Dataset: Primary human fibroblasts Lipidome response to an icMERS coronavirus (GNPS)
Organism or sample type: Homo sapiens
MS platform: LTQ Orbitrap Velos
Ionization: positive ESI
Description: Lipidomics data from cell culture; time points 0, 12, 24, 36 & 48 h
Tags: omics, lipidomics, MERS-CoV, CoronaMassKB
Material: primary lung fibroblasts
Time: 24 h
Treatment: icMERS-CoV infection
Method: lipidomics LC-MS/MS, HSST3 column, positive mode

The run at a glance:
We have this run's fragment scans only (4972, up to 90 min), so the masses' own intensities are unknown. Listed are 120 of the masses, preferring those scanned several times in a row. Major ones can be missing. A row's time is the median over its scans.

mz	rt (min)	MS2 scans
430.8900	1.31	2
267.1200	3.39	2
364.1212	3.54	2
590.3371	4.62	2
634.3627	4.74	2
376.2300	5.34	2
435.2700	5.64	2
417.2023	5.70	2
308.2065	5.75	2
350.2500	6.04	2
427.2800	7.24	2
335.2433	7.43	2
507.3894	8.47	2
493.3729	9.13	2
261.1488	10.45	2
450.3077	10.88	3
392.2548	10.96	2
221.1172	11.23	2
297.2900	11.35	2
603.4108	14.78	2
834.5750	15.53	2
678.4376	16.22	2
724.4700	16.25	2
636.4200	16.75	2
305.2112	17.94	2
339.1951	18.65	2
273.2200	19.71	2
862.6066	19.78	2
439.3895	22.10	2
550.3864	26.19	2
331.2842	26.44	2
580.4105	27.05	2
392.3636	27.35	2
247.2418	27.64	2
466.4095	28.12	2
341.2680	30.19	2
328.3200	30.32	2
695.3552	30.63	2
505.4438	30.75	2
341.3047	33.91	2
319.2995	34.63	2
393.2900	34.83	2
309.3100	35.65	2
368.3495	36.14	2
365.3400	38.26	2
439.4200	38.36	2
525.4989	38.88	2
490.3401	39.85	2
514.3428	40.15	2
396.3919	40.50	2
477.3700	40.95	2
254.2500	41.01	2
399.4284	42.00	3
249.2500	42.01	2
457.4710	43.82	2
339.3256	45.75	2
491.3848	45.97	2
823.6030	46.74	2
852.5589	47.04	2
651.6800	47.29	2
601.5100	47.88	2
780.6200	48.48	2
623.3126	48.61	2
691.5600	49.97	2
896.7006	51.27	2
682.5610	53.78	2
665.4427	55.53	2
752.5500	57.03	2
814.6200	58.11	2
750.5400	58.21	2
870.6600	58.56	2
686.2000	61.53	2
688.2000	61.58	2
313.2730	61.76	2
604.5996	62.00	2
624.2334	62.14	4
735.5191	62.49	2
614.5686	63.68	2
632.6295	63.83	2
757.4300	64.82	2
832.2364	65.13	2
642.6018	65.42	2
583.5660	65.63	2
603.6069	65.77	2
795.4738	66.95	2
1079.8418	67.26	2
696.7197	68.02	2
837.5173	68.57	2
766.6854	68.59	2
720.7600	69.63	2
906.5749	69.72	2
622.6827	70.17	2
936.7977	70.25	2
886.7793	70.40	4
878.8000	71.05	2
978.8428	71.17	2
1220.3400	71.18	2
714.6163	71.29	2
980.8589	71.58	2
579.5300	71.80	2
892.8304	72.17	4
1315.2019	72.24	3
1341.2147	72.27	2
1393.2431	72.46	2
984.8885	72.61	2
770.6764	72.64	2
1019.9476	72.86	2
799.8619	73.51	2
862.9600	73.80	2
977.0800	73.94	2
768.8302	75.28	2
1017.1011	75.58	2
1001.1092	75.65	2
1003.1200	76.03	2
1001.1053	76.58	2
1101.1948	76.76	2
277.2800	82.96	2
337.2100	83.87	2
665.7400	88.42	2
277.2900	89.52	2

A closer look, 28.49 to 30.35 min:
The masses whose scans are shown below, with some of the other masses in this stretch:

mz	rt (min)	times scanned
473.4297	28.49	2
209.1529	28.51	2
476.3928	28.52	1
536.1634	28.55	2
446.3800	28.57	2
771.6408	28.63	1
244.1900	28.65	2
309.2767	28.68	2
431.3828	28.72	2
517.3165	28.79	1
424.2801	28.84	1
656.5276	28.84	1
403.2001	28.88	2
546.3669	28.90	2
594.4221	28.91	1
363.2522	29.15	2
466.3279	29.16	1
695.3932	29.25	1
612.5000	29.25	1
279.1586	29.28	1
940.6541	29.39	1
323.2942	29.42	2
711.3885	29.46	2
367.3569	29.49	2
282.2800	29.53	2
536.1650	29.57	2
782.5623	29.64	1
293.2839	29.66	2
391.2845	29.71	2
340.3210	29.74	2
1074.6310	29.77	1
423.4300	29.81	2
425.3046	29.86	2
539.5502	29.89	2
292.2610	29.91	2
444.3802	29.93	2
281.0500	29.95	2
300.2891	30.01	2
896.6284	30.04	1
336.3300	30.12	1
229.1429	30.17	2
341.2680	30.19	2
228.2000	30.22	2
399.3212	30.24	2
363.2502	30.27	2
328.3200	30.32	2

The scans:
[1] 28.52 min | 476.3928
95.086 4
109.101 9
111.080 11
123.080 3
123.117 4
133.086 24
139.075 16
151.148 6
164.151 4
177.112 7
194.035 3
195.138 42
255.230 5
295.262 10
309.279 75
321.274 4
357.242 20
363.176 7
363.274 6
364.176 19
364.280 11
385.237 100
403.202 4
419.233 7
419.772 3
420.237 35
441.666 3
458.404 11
Ion C26H54NO6+, likely [M+NH4]+ of C26H50O6; structure open.

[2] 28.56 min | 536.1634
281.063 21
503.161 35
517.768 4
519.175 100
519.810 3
Likely siloxane background ion. A better scan would help confirm this.

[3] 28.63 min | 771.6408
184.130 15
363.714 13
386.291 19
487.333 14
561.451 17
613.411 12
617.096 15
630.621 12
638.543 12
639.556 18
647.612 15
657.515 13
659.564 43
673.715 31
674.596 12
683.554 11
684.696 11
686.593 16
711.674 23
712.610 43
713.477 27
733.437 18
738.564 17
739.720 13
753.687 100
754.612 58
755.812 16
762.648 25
Losses from the precursor: NH3 to 754.612, C2H8NO4P to 630.621.

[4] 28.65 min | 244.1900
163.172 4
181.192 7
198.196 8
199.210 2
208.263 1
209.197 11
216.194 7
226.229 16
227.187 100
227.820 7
Composition C13H26NO3+; not identified further. A better scan would help confirm this.
Peak formulas, by exact mass:
216.194 C12H26NO2+

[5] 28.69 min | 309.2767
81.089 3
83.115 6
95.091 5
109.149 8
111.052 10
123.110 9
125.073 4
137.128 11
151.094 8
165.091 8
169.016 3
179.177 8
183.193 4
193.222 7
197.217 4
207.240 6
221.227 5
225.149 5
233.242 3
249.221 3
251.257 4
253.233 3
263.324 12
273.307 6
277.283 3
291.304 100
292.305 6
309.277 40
Composition C20H37O2+; not identified further. A better scan would help confirm this. Some main peaks are unassigned, so the spectrum may be mixed.

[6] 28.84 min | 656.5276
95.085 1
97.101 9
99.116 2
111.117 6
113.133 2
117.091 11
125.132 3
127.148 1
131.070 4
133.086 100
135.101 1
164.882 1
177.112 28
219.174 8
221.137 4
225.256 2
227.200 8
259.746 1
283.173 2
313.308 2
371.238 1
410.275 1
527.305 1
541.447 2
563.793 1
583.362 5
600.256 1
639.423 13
[M+NH4]+ of C34H70O10; a weak lead is CCCCCCCCCCCCCCCCOCCOCCOCCOCCOCCOCCOCCOCCOCCO or something close to it. Likely class: Organooxygen compounds.
Ranked candidates for C34H70O10 [M+NH4]+:
CCCCCCCCCCCCCCCCOCCOCCOCCOCCOCCOCCOCCOCCOCCO 0.36
not listed 0.64
Peak formulas, by exact mass:
97.101 C7H13+
111.117 C8H15+
117.091 C6H13O2+
219.174 C15H23O+
227.200 C14H27O2+

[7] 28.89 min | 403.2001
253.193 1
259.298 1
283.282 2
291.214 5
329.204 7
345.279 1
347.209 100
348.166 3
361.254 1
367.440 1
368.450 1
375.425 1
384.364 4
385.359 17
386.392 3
Candidate ion formulas, none certain: C25H27N2O3+ 0.22.

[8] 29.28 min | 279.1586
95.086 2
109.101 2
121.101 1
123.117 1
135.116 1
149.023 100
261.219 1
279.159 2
[M+H]+ of C16H22O4; a weak lead is Dibutyl phthalate, CCCCOC(=O)c1ccccc1C(=O)OCCCC or something close to it.
Peak formulas, by exact mass:
149.023 C8H5O3+
279.159 C16H23O4+ precursor

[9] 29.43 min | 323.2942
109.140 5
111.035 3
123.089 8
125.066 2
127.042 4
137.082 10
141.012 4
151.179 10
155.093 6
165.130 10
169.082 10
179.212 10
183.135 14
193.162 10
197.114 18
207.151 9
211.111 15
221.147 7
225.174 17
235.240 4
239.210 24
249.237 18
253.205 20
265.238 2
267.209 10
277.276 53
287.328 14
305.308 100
Composition C21H39O2+; not identified further. A better scan would help confirm this. Some main peaks are unassigned, so the spectrum may be mixed.

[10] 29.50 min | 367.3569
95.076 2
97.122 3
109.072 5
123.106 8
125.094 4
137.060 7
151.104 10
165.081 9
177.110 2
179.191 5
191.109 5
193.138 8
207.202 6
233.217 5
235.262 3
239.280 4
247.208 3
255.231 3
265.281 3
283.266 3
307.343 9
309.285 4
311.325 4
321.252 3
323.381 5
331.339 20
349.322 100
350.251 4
Best ion formula, uncertain: C24H47O2+. A better scan would help confirm this. Some main peaks are unassigned, so the spectrum may be mixed.

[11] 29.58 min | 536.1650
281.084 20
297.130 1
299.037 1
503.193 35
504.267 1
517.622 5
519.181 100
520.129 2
Likely siloxane background ion. A better scan would help confirm this.

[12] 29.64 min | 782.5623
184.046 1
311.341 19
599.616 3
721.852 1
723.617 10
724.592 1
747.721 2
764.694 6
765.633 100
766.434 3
Best ion formula, uncertain: C42H82NNaO8P+. Another ion of the same compound would help confirm this. Some main peaks are unassigned, so the spectrum may be mixed.

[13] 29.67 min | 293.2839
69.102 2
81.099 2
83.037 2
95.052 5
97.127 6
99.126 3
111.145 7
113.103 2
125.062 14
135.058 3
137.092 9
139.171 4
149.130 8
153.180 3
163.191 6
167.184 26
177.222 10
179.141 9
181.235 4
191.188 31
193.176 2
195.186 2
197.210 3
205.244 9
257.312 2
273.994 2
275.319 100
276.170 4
Composition C20H37O+; not identified further. A better scan would help confirm this. Some main peaks are unassigned, so the spectrum may be mixed.

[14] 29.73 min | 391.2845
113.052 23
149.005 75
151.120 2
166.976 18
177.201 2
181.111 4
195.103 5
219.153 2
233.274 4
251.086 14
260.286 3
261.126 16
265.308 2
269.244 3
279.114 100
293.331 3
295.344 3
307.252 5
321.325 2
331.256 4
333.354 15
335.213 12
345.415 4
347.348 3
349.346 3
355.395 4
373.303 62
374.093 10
Best ion formula, uncertain: C24H39O4+. A better scan would help confirm this. Some main peaks are unassigned, so the spectrum may be mixed.

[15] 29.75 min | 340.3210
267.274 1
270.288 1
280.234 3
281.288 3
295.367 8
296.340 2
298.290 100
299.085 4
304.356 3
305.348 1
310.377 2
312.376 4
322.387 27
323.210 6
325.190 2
Composition C21H42NO2+; not identified further. A better scan would help confirm this. Some main peaks are unassigned, so the spectrum may be mixed.

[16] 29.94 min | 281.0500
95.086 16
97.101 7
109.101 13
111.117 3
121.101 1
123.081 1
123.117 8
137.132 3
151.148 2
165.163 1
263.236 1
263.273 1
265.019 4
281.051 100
Small ions: 95.086 C7H11+.

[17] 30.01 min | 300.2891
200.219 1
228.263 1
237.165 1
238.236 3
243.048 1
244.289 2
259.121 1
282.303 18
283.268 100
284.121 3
Best ion formula, uncertain: C18H38NO2+. Some main peaks are unassigned, so the spectrum may be mixed.

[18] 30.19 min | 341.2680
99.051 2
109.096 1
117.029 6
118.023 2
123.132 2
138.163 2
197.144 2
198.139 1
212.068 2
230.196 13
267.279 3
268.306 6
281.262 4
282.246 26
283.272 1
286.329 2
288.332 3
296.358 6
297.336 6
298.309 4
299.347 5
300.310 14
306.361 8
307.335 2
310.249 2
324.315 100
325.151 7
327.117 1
Best ion formula, uncertain: C20H37O4+. Another ion of the same compound would help confirm this. Some main peaks are unassigned, so the spectrum may be mixed.

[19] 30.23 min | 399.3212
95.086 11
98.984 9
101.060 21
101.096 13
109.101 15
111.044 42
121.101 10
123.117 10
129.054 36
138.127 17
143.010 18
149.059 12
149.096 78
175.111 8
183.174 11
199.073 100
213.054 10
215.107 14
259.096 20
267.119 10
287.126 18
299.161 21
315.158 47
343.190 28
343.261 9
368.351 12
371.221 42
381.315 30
Small ions: 109.101 C8H13+, 95.086 C7H11+.

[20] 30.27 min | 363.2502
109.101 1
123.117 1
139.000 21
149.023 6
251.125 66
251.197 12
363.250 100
Likely Bis(2-ethylhexyl), CCCCC(CC)COC(=O)C=CC(=O)OCC(CC)CCCC or a close isomer (C20H36O4, [M+Na]+).
Ranked candidates for C20H36O4 [M+Na]+:
Bis(2-ethylhexyl), CCCCC(CC)COC(=O)C=CC(=O)OCC(CC)CCCC 0.38
2-Butenedioic acid (2Z)-, dioctyl ester, CCCCCCCCOC(=O)C=CC(=O)OCCCCCCCC 0.07
bis(6-methylheptyl) (Z)-but-2-enedioate, CC(C)CCCCCOC(=O)C=CC(=O)OCCCCCC(C)C 0.03
not listed 0.52
Peak formulas, by exact mass:
139.000 C4H4NaO4+
251.125 C12H20NaO4+
251.197 C14H28NaO2+
363.250 C20H36NaO4+ precursor

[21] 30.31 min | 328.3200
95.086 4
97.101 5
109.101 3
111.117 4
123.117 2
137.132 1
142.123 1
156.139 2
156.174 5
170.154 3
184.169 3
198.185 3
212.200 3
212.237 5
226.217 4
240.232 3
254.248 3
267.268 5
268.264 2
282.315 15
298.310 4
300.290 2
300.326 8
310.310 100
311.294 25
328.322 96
[M+H]+ of C20H41NO2; a weak lead is NAE 18:0, CCCCCCCCCCCCCCCCCC(=O)NCCO or something close to it.
Peak formulas, by exact mass:
97.101 C7H13+
156.174 C10H22N+
212.237 C14H30N+
267.268 C18H35O+
282.315 C19H40N+
300.326 C19H42NO+
310.310 C20H40NO+
311.294 C20H39O2+
328.322 C20H42NO2+ precursor

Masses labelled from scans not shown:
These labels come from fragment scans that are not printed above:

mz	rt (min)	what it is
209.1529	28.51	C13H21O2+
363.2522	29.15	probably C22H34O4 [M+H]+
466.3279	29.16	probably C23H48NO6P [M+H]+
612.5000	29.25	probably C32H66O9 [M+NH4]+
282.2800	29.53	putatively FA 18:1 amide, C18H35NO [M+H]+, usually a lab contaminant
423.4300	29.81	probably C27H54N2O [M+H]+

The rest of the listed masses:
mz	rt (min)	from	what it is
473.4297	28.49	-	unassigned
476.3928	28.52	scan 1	probably C26H50O6 [M+NH4]+
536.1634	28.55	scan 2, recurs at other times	probably a siloxane background ion (perhaps background, or a peak's tail)
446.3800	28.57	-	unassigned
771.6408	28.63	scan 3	unassigned
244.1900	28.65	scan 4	probably C13H26NO3+
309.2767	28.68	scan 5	probably C20H37O2+ (the spectrum may be mixed)
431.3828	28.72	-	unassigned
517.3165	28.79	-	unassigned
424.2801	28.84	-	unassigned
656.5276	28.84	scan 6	tentatively CCCCCCCCCCCCCCCCOCCOCCOCCOCCOCCOCCOCCOCCOCCO or an isomer, C34H70O10 [M+NH4]+, usually a lab contaminant
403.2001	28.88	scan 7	unassigned
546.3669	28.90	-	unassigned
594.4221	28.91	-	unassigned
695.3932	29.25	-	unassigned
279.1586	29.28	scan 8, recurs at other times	tentatively Dibutyl phthalate or an isomer, C16H22O4 [M+H]+, usually a lab contaminant (perhaps background, or a peak's tail)
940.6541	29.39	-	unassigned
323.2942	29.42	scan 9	probably C21H39O2+ (the spectrum may be mixed)
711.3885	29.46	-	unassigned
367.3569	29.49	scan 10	tentatively C24H47O2+ (the spectrum may be mixed)
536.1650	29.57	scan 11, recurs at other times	probably a siloxane background ion (perhaps background, or a peak's tail)
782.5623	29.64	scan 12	tentatively C42H82NNaO8P+ (the spectrum may be mixed)
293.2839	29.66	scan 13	probably C20H37O+ (the spectrum may be mixed)
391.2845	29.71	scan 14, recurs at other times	tentatively C24H39O4+ (the spectrum may be mixed) (perhaps background, or a peak's tail)
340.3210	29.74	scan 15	probably C21H42NO2+ (the spectrum may be mixed)
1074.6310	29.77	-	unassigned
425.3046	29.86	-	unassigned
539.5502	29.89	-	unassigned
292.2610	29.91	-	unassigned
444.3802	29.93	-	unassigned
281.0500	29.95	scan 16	unassigned
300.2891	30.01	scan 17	tentatively C18H38NO2+ (the spectrum may be mixed)
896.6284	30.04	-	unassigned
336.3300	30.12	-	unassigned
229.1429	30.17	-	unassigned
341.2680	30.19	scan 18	tentatively C20H37O4+ (the spectrum may be mixed)
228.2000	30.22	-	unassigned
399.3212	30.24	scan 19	unassigned
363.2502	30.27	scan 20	likely Bis(2-ethylhexyl) or an isomer, C20H36O4 [M+Na]+, usually a lab contaminant
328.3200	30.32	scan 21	tentatively NAE 18:0 or an isomer, C20H41NO2 [M+H]+